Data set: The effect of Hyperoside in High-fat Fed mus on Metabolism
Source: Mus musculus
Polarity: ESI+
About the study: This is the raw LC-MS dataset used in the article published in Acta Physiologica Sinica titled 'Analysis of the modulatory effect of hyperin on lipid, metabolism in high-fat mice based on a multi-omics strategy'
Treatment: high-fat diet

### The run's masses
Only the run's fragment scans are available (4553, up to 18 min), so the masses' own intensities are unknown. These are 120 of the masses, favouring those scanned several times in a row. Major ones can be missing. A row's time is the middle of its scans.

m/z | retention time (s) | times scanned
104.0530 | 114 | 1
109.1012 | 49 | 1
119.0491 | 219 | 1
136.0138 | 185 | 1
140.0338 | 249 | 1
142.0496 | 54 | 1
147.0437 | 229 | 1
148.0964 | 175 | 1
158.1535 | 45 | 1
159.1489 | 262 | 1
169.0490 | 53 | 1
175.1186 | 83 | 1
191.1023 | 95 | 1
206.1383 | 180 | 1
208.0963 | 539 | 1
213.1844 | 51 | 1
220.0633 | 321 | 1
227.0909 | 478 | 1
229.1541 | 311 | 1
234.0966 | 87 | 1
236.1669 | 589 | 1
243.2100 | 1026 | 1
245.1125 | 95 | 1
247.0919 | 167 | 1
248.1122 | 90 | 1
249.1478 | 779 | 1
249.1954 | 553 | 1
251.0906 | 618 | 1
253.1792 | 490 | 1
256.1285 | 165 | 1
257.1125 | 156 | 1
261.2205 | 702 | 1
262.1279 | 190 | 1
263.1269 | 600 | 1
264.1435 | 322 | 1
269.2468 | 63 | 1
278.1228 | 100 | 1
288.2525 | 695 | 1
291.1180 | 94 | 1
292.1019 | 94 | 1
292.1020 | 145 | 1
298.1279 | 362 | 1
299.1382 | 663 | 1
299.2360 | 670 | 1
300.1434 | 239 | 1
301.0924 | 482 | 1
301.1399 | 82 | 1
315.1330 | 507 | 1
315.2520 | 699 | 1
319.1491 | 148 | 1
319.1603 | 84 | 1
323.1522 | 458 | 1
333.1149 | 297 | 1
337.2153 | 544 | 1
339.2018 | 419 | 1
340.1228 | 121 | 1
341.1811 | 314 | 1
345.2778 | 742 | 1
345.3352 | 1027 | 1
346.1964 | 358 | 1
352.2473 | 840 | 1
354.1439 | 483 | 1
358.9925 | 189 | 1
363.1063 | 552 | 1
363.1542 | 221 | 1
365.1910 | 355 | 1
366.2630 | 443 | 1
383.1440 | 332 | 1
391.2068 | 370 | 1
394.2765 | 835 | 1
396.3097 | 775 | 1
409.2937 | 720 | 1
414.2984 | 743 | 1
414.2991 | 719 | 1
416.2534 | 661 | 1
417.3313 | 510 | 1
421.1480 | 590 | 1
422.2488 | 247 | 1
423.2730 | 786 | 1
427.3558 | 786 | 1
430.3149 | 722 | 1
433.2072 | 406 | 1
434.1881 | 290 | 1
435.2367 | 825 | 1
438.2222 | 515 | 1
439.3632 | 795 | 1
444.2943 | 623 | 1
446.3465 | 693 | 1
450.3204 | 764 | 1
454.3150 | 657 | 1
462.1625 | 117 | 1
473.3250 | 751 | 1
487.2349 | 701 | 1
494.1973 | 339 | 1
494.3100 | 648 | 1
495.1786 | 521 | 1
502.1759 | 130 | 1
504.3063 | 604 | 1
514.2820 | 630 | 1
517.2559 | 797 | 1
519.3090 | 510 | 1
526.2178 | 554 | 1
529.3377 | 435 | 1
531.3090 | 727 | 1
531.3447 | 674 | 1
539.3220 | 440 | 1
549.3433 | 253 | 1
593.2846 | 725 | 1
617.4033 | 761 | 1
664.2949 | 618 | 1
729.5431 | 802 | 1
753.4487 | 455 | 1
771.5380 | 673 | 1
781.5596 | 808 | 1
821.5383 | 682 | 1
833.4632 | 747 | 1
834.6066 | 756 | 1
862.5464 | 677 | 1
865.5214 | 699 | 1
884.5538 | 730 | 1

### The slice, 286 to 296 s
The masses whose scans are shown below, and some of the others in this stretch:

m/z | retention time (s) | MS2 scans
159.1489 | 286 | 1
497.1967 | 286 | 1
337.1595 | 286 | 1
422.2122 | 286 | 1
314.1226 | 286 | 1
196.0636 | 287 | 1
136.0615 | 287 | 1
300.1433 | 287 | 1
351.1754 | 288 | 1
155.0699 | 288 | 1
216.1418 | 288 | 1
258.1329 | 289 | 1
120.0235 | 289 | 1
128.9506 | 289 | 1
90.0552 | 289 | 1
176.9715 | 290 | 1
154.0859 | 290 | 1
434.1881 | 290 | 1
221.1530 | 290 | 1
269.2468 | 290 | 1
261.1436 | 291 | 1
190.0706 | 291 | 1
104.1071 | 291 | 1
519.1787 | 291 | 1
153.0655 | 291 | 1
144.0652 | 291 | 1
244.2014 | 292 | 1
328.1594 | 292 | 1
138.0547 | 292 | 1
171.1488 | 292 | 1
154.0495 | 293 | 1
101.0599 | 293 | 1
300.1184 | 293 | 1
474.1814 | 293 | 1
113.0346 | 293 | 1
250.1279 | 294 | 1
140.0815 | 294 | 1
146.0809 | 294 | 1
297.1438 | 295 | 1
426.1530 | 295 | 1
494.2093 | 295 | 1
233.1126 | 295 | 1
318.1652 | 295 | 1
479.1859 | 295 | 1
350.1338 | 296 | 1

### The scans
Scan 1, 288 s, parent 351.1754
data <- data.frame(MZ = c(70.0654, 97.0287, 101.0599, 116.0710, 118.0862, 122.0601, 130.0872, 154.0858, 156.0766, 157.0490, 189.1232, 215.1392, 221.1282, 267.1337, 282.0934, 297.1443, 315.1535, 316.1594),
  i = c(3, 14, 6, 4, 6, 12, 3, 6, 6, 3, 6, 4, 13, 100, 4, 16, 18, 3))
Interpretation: Ion C14H27N2O8+, likely [M+H]+ of C14H26N2O8; structure open.
Annotated peaks:
  97.0287 C5H5O2+
  101.0599 C5H9O2+
  118.0862 C5H12NO2+
  122.0601 C7H8NO+
  154.0858 C8H12NO2+ loss of C6H15NO6
  189.1232 C8H17N2O3+ loss of C6H10O5
  215.1392 C10H19N2O3+ loss of C4H8O5
  221.1282 C12H17N2O2+
  267.1337 C13H19N2O4+
  297.1443 C14H21N2O5+ loss of 3 H2O

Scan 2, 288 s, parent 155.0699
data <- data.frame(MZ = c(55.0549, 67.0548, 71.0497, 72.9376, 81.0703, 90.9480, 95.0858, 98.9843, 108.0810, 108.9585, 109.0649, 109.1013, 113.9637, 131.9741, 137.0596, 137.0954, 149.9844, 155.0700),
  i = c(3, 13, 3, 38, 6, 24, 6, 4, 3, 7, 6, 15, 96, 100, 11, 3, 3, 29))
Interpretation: Composition C8H11O3+; not identified further. Some main peaks are unassigned, so the spectrum may be mixed.

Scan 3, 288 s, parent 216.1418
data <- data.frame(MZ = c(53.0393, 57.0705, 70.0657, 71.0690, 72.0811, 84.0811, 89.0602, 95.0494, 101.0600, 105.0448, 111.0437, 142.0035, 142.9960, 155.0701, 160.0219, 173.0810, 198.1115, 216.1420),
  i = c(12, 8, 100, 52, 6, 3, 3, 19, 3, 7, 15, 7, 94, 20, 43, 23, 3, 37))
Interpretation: Fragments with one fitting formula: 72.0811 C4H10N+. Formula: undetermined. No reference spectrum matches.

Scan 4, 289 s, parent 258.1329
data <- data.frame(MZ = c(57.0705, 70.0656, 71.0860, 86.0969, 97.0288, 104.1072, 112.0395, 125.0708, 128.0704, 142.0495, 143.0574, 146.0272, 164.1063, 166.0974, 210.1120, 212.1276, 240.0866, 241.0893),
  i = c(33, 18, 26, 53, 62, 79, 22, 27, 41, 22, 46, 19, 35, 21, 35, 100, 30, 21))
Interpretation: Ion C12H20NO5+, likely [M+H]+ of C12H19NO5; structure open.
Annotated peaks:
  57.0705 C4H9+
  70.0656 C4H8N+ loss of C8H12O5
  71.0860 C5H11+ loss of C7H9NO5
  86.0969 C5H12N+ loss of C7H8O5
  97.0288 C5H5O2+ loss of C7H15NO3
  104.1072 C5H14NO+ loss of C7H6O4
  112.0395 C5H6NO2+ loss of C7H14O3
  128.0704 C6H10NO2+ loss of C6H10O3
  142.0495 C6H8NO3+ loss of C6H12O2
  164.1063 C10H14NO+ loss of C2H6O4
  210.1120 C11H16NO3+ loss of CH4O2
  212.1276 C11H18NO3+ loss of CH2O2

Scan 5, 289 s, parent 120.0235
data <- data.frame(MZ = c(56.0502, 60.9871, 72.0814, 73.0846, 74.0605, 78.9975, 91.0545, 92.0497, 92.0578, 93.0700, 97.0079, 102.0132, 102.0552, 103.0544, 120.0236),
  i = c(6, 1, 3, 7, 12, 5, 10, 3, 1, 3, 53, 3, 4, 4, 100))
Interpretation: Formula: undetermined. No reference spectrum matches.

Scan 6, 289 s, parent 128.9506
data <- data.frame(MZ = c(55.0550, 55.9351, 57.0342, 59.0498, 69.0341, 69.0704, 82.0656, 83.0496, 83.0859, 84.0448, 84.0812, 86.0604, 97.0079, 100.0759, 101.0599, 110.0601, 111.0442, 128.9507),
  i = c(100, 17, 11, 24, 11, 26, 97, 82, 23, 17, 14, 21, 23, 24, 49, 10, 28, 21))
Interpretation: Formula: undetermined. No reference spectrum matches.

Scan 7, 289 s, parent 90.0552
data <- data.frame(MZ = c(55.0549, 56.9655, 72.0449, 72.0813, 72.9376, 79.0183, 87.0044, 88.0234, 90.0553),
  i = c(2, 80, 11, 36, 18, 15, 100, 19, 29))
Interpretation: Mass differences fit H2O to 72.0449. Formula: undetermined. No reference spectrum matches.

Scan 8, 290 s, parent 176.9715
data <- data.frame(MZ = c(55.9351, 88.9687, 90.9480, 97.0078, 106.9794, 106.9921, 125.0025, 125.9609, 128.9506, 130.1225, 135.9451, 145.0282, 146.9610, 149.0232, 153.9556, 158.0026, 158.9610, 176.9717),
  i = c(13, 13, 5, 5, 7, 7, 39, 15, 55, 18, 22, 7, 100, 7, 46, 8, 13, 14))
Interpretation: Reads as inorganic or metal-containing ion.

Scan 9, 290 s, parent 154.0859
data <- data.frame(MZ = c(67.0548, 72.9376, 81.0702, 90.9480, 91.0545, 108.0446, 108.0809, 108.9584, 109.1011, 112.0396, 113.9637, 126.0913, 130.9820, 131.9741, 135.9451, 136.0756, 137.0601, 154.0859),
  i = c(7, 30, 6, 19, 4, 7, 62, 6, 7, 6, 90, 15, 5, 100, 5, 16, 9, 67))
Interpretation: Tentative composition C8H12NO2+. The call may need more than this one scan. Some main peaks are unassigned, so the spectrum may be mixed.

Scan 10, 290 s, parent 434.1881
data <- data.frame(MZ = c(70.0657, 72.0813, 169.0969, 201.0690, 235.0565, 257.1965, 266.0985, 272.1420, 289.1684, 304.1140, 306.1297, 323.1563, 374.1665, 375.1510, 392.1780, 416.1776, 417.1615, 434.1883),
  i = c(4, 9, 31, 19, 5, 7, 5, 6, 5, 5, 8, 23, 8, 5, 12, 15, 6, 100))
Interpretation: Mass differences fit NH3 to 417.1615, H2O to 416.1776, C2H2O to 392.1780. Fragments with one fitting formula: 169.0969 C8H13N2O2+. Candidate ion formulas, none certain: C17H32N5O4S2+ 0.15. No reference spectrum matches.

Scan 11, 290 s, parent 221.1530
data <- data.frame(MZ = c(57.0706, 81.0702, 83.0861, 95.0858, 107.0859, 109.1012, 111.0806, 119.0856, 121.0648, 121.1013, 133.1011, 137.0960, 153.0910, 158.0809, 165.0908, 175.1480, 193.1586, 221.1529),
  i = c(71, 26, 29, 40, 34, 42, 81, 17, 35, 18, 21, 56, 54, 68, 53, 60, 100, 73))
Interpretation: Composition C14H21O2+; not identified further.
Annotated peaks:
  57.0706 C4H9+ loss of C10H12O2
  81.0702 C6H9+ loss of C8H12O2
  83.0861 C6H11+ loss of C8H10O2
  95.0858 C7H11+ loss of C7H10O2
  107.0859 C8H11+ loss of C6H10O2
  109.1012 C8H13+ loss of C6H8O2
  111.0806 C7H11O+ loss of C7H10O
  119.0856 C9H11+ loss of C5H10O2
  121.0648 C8H9O+ loss of C6H12O
  121.1013 C9H13+ loss of C5H8O2
  133.1011 C10H13+ loss of C4H8O2
  137.0960 C9H13O+ loss of C5H8O
  153.0910 C9H13O2+ loss of C5H8
  165.0908 C10H13O2+ loss of C4H8
  175.1480 C13H19+ loss of CH2O2
  193.1586 C13H21O+ loss of CO
  221.1529 precursor

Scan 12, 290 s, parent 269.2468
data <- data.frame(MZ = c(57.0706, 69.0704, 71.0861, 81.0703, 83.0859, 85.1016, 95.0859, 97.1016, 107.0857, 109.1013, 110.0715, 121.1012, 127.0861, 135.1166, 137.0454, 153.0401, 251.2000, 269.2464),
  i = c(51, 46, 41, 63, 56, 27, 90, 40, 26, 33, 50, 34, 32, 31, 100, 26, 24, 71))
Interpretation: Fragments with one fitting formula: 110.0715 C5H8N3+, 109.1013 C8H13+, 97.1016 C7H13+, 95.0859 C7H11+, 85.1016 C6H13+, 83.0859 C6H11+, 81.0703 C6H9+. Commonly read as 110.0715 (histidine immonium), though other structures fit. Formula: undetermined. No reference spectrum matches.

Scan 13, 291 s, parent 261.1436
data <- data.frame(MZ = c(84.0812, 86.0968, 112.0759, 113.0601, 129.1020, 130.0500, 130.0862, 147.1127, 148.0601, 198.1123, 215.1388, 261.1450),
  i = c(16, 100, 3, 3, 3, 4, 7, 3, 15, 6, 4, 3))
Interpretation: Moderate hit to Leu-Glu, CC(C)CC(N)C(=O)NC(CCC(=O)O)C(=O)O; C11H20N2O5 as [M+H]+. The formula is firmer than the structure.
Annotated peaks:
  84.0812 C5H10N+ loss of C6H11NO5
  86.0968 C5H12N+ loss of C6H9NO5
  129.1020 C6H13N2O+ loss of C5H8O4
  130.0500 C5H8NO3+ loss of C6H13NO2
  130.0862 C6H12NO2+ loss of C5H9NO3
  147.1127 C6H15N2O2+ loss of C5H6O3
  148.0601 C5H10NO4+ loss of C6H11NO
  215.1388 C10H19N2O3+ loss of CH2O2
  261.1450 precursor

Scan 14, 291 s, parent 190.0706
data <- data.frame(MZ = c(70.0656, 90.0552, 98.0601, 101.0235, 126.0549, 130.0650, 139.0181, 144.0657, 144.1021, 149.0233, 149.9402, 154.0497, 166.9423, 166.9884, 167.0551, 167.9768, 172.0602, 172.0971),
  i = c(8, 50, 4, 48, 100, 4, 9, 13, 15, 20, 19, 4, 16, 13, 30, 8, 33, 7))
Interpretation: [M+H]+ of C7H11NO5; best candidate, uncertain: 4-(1-carboxyethylamino)-4-oxobutanoic acid, CC(NC(=O)CCC(=O)O)C(=O)O. Likely class: Carboxylic acids and derivatives.
Annotated peaks:
  70.0656 C4H8N+ loss of C3H4O5
  90.0552 C3H8NO2+ loss of C4H4O3
  98.0601 C5H8NO+ loss of C2H4O4
  101.0235 C4H5O3+ loss of C3H7NO2
  126.0549 C6H8NO2+ loss of CH2O2 + H2O
  144.0657 C6H10NO3+ loss of CH2O2
  154.0497 C7H8NO3+ loss of 2 H2O
  172.0602 C7H10NO4+ loss of H2O
Chance of each structure for C7H11NO5 [M+H]+:
  4-(1-carboxyethylamino)-4-oxobutanoic acid, CC(NC(=O)CCC(=O)O)C(=O)O 0.58
  other 0.42

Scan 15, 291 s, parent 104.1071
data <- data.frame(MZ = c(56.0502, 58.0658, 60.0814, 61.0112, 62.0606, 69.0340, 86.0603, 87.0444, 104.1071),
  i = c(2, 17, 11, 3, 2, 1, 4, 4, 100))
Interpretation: Best structure, with high confidence: Choline, C[N+](C)(C)CCO (C5H14NO, [M]+).
Annotated peaks:
  56.0502 C3H6N+
  58.0658 C3H8N+ dimethyliminium
  60.0814 C3H10N+ protonated trimethylamine
  62.0606 C2H8NO+ loss of C3H6
  104.1071 precursor
Chance of each structure for C5H14NO [M]+:
  Choline, C[N+](C)(C)CCO 0.93
  other 0.07

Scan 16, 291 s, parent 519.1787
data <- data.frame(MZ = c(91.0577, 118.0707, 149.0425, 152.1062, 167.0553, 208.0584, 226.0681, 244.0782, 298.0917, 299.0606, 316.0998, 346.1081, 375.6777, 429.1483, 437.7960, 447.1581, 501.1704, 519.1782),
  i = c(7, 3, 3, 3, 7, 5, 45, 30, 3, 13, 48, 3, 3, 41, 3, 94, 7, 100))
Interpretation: Likely (NAG)(NAM)-None, CC(=O)NC1C(OC2C(CO)OC(O)C(NC(C)=O)C2OC(C)C(=O)O)OC(CO)C(O)C1O (C19H32N2O13, [M+Na]+).
Annotated peaks:
  167.0553 C5H11O6+
  208.0584 C8H11NNaO4+
  226.0681 C8H13NNaO5+
  244.0782 C8H15NNaO6+
  299.0606 C9H15O11+
  316.0998 C11H19NNaO8+
  429.1483 C16H26N2NaO10+ loss of C3H6O3
  447.1581 C16H28N2NaO11+ loss of C3H4O2
  501.1704 C19H30N2NaO12+ loss of H2O
  519.1782 precursor
Chance of each structure for C19H32N2O13 [M+Na]+:
  (NAG)(NAM)-None, CC(=O)NC1C(OC2C(CO)OC(O)C(NC(C)=O)C2OC(C)C(=O)O)OC(CO)C(O)C1O 0.73
  CC(=O)NC(C=O)C(OC(C)C(=O)O)C(OC1OC(CO)C(O)C(O)C1NC(C)=O)C(O)CO 0.10
  beta-MurNAc-(1->4)-GlcpNAc, CC(=O)NC1C(O)OC(CO)C(OC2OC(CO)C(O)C(OC(C)C(=O)O)C2NC(C)=O)C1O 0.03
  other 0.14

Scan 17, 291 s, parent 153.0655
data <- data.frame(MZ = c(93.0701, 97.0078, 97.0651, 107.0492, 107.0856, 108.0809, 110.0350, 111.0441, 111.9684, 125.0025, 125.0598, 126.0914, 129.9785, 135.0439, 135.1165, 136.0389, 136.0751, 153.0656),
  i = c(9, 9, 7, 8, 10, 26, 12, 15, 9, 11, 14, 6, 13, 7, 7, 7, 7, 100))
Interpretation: Ion C7H9N2O2+, likely [M+H]+ of C7H8N2O2; structure open.

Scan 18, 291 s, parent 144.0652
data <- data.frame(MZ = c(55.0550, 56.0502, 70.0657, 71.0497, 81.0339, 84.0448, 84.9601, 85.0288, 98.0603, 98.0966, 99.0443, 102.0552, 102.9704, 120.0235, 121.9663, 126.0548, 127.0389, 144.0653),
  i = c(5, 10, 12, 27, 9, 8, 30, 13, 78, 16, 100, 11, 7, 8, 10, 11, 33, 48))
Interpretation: Composition C6H10NO3+; not identified further. Possibly formed in the source.
Annotated peaks:
  55.0550 C4H7+ loss of C2H3NO3
  56.0502 C3H6N+ loss of C3H4O3
  70.0657 C4H8N+ loss of C2H2O3
  71.0497 C4H7O+ loss of C2H3NO2
  81.0339 C5H5O+ loss of CH5NO2
  84.0448 C4H6NO+ loss of C2H4O2
  85.0288 C4H5O2+ loss of C2H5NO
  98.0603 C5H8NO+ loss of CH2O2
  99.0443 C5H7O2+ loss of CH3NO
  102.0552 C4H8NO2+ loss of C2H2O
  126.0548 C6H8NO2+ loss of H2O
  127.0389 C6H7O3+ loss of NH3
  144.0653 precursor

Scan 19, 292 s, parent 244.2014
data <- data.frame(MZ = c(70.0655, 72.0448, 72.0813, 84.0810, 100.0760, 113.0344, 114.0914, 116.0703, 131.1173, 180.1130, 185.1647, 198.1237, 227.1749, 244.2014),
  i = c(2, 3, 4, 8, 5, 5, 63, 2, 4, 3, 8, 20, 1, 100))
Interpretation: Composition C12H26N3O2+; not identified further. Likely class: Carboxylic acids and derivatives.
Annotated peaks:
  72.0448 C3H6NO+ loss of C9H20N2O
  72.0813 C4H10N+ loss of C8H16N2O2
  84.0810 C5H10N+ loss of C7H16N2O2
  100.0760 C5H10NO+ loss of C7H16N2O
  113.0344 C4H5N2O2+
  114.0914 C6H12NO+ loss of C6H14N2O
  131.1173 C6H15N2O+ loss of C6H11NO
  185.1647 C10H21N2O+ loss of C2H5NO
  244.2014 precursor

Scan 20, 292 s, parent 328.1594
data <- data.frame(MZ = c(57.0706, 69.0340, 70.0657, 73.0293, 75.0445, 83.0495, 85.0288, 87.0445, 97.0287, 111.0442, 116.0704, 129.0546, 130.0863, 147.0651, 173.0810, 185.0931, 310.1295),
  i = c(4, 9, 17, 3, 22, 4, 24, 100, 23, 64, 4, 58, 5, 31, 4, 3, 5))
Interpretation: Ion C12H26NO9+, likely [M+NH4]+ of C12H22O9; structure open.
Annotated peaks:
  69.0340 C4H5O+
  75.0445 C3H7O2+
  83.0495 C5H7O+
  85.0288 C4H5O2+
  87.0445 C4H7O2+
  97.0287 C5H5O2+
  111.0442 C6H7O2+
  129.0546 C6H9O3+
  147.0651 C6H11O4+ loss of C6H15NO5
  173.0810 C8H13O4+

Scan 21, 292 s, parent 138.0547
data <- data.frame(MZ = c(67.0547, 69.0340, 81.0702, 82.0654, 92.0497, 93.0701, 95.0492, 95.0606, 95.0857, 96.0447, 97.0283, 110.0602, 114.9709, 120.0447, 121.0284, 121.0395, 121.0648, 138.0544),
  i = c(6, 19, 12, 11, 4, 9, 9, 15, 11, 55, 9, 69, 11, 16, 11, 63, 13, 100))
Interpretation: Mass differences fit NH3 to 121.0284, H2O to 120.0447, CO to 110.0602, C2H2O to 96.0447. Fragments with one fitting formula: 110.0602 C6H8NO+, 97.0283 C5H5O2+, 96.0447 C5H6NO+, 95.0492 C6H7O+, 92.0497 C6H6N+, 82.0654 C5H8N+. Formula: undetermined. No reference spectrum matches.

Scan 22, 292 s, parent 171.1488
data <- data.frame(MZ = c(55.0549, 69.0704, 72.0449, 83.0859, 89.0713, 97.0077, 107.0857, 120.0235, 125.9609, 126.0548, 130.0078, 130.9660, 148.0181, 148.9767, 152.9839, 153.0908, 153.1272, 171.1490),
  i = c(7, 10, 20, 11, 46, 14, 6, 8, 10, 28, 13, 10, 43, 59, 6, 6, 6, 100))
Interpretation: Tentative composition C9H19N2O+.

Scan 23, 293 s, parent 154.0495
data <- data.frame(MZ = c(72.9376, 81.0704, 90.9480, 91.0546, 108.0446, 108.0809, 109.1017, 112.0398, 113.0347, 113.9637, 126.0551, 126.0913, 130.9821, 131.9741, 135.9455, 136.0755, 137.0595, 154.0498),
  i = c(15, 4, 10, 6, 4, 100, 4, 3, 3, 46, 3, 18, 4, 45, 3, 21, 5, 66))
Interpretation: Tentative composition C7H8NO3+. Some main peaks are unassigned, so the spectrum may be mixed.

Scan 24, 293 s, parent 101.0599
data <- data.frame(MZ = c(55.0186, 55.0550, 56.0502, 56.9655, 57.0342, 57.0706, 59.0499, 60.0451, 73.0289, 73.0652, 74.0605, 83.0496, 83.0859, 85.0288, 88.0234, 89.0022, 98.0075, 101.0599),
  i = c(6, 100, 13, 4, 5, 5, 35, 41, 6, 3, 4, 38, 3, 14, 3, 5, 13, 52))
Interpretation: Composition C5H9O2+; not identified further. Possibly formed in the source.
Annotated peaks:
  55.0186 C3H3O+ loss of C2H6O
  55.0550 C4H7+ loss of CH2O2
  57.0342 C3H5O+ loss of C2H4O
  57.0706 C4H9+ loss of CO2
  59.0499 C3H7O+ loss of C2H2O
  73.0289 C3H5O2+ loss of C2H4
  83.0496 C5H7O+ loss of H2O
  85.0288 C4H5O2+ loss of CH4
  101.0599 precursor

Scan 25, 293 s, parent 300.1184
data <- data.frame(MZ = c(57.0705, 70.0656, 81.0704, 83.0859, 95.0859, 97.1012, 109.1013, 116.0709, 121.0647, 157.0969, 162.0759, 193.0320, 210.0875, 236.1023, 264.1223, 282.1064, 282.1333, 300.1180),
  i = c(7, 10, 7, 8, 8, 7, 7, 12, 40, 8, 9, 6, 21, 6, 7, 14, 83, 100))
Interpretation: Fragments with one fitting formula: 162.0759 C6H12NO4+, 157.0969 C7H13N2O2+, 116.0709 C5H10NO2+, 97.1012 C7H13+, 95.0859 C7H11+, 83.0859 C6H11+. Formula: undetermined. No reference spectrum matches.

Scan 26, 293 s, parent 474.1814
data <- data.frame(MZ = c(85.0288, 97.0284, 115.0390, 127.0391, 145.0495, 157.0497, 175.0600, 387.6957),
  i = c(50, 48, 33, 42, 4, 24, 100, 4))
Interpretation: Ion C17H32NO14+, likely [M+NH4]+ of C17H28O14; structure open.
Annotated peaks:
  85.0288 C4H5O2+
  97.0284 C5H5O2+
  115.0390 C5H7O3+
  127.0391 C6H7O3+
  145.0495 C6H9O4+
  157.0497 C7H9O4+
  175.0600 C7H11O5+

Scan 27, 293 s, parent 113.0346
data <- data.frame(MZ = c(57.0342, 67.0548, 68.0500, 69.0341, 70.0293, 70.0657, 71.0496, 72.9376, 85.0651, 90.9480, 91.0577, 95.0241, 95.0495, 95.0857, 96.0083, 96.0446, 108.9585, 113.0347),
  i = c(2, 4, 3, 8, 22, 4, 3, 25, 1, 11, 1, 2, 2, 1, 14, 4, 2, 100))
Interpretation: Ion C4H5N2O2+, likely [M+H]+ of C4H4N2O2; structure open.

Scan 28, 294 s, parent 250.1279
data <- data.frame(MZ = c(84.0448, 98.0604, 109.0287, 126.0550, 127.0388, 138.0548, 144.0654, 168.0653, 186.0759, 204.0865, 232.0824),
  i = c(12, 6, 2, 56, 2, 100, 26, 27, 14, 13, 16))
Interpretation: [M+H]+ of C10H19NO6; best candidate, uncertain: CCOC1OC(CO)C(O)C(O)C1NC(C)=O.
Annotated peaks:
  84.0448 C4H6NO+ loss of C6H14O5
  98.0604 C5H8NO+ loss of C5H12O5
  126.0550 C6H8NO2+
  138.0548 C7H8NO2+
  144.0654 C6H10NO3+ loss of C4H10O3
  168.0653 C8H10NO3+
  186.0759 C8H12NO4+
  204.0865 C8H14NO5+ loss of C2H6O
Chance of each structure for C10H19NO6 [M+H]+:
  CCOC1OC(CO)C(O)C(O)C1NC(C)=O 0.57
  other 0.43

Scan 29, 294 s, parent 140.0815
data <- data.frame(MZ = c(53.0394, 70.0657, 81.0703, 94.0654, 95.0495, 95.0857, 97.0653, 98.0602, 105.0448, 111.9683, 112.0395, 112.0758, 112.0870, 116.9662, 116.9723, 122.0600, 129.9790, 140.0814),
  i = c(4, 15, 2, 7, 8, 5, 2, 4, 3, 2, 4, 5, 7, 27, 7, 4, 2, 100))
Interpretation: Ion C6H10N3O+, likely [M+H]+ of C6H9N3O; structure open.

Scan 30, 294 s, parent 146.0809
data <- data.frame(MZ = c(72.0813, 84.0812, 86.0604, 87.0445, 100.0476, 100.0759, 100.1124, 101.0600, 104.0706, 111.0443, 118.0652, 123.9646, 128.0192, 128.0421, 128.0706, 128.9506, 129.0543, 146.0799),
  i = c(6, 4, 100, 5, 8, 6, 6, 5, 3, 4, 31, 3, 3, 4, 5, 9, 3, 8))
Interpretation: [M+H]+ of C6H11NO3; best candidate, uncertain: 4-acetamidobutanoate, CC(=O)NCCCC(=O)O.
Annotated peaks:
  72.0813 C4H10N+ loss of C2H2O3
  84.0812 C5H10N+ loss of CH2O3
  86.0604 C4H8NO+ loss of C2H4O2
  87.0445 C4H7O2+ loss of C2H5NO
  100.0759 C5H10NO+ loss of CH2O2
  101.0600 C5H9O2+ loss of CH3NO
  128.0706 C6H10NO2+ loss of H2O
  146.0799 precursor
Chance of each structure for C6H11NO3 [M+H]+:
  4-acetamidobutanoate, CC(=O)NCCCC(=O)O 0.63
  other 0.37

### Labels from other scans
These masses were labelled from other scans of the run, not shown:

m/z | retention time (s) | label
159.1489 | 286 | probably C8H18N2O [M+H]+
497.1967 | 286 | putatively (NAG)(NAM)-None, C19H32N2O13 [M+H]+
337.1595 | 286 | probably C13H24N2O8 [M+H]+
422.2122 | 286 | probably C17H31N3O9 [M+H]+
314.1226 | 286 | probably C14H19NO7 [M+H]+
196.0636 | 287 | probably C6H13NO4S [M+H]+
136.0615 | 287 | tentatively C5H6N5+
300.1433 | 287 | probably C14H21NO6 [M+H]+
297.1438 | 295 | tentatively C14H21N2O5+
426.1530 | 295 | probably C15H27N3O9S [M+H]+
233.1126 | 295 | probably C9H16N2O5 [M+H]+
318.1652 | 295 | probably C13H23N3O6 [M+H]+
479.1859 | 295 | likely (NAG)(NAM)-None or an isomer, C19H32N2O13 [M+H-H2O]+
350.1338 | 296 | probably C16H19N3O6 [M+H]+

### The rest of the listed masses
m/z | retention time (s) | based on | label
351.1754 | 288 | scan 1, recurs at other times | probably C14H26N2O8 [M+H]+ (perhaps background, or a peak's tail)
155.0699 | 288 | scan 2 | probably C8H11O3+ (the spectrum may be mixed)
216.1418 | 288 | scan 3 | unassigned
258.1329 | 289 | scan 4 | probably C12H19NO5 [M+H]+
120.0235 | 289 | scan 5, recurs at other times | unassigned (perhaps background, or a peak's tail)
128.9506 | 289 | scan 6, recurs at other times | unassigned (perhaps background, or a peak's tail)
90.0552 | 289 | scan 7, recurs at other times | unassigned (perhaps background, or a peak's tail)
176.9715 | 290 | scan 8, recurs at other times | probably an inorganic or metal-containing ion (perhaps background, or a peak's tail)
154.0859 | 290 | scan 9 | tentatively C8H12NO2+ (the spectrum may be mixed)
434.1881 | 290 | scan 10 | unassigned
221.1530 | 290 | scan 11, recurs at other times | C14H21O2+ (perhaps background, or a peak's tail)
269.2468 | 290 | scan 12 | unassigned
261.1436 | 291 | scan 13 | tentatively Leu-Glu or an isomer, C11H20N2O5 [M+H]+
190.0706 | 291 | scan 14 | tentatively 4-(1-carboxyethylamino)-4-oxobutanoic acid, C7H11NO5 [M+H]+
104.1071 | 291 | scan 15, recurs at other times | Choline, C5H14NO [M]+ (perhaps background, or a peak's tail)
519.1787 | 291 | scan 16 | likely (NAG)(NAM)-None, C19H32N2O13 [M+Na]+
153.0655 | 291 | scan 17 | probably C7H8N2O2 [M+H]+
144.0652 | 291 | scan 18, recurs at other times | C6H10NO3+ (perhaps background, or a peak's tail)
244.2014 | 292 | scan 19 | C12H26N3O2+
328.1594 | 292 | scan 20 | probably C12H22O9 [M+NH4]+
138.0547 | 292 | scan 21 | unassigned
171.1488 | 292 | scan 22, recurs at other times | tentatively C9H19N2O+ (perhaps background, or a peak's tail)
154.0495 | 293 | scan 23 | tentatively C7H8NO3+ (the spectrum may be mixed)
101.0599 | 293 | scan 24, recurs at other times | C5H9O2+ (perhaps background, or a peak's tail)
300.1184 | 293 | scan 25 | unassigned
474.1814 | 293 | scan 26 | probably C17H28O14 [M+NH4]+
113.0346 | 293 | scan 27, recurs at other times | probably C4H4N2O2 [M+H]+ (perhaps background, or a peak's tail)
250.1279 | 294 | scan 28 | tentatively CCOC1OC(CO)C(O)C(O)C1NC(C)=O, C10H19NO6 [M+H]+
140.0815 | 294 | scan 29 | probably C6H9N3O [M+H]+
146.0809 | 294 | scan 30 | tentatively 4-acetamidobutanoate, C6H11NO3 [M+H]+
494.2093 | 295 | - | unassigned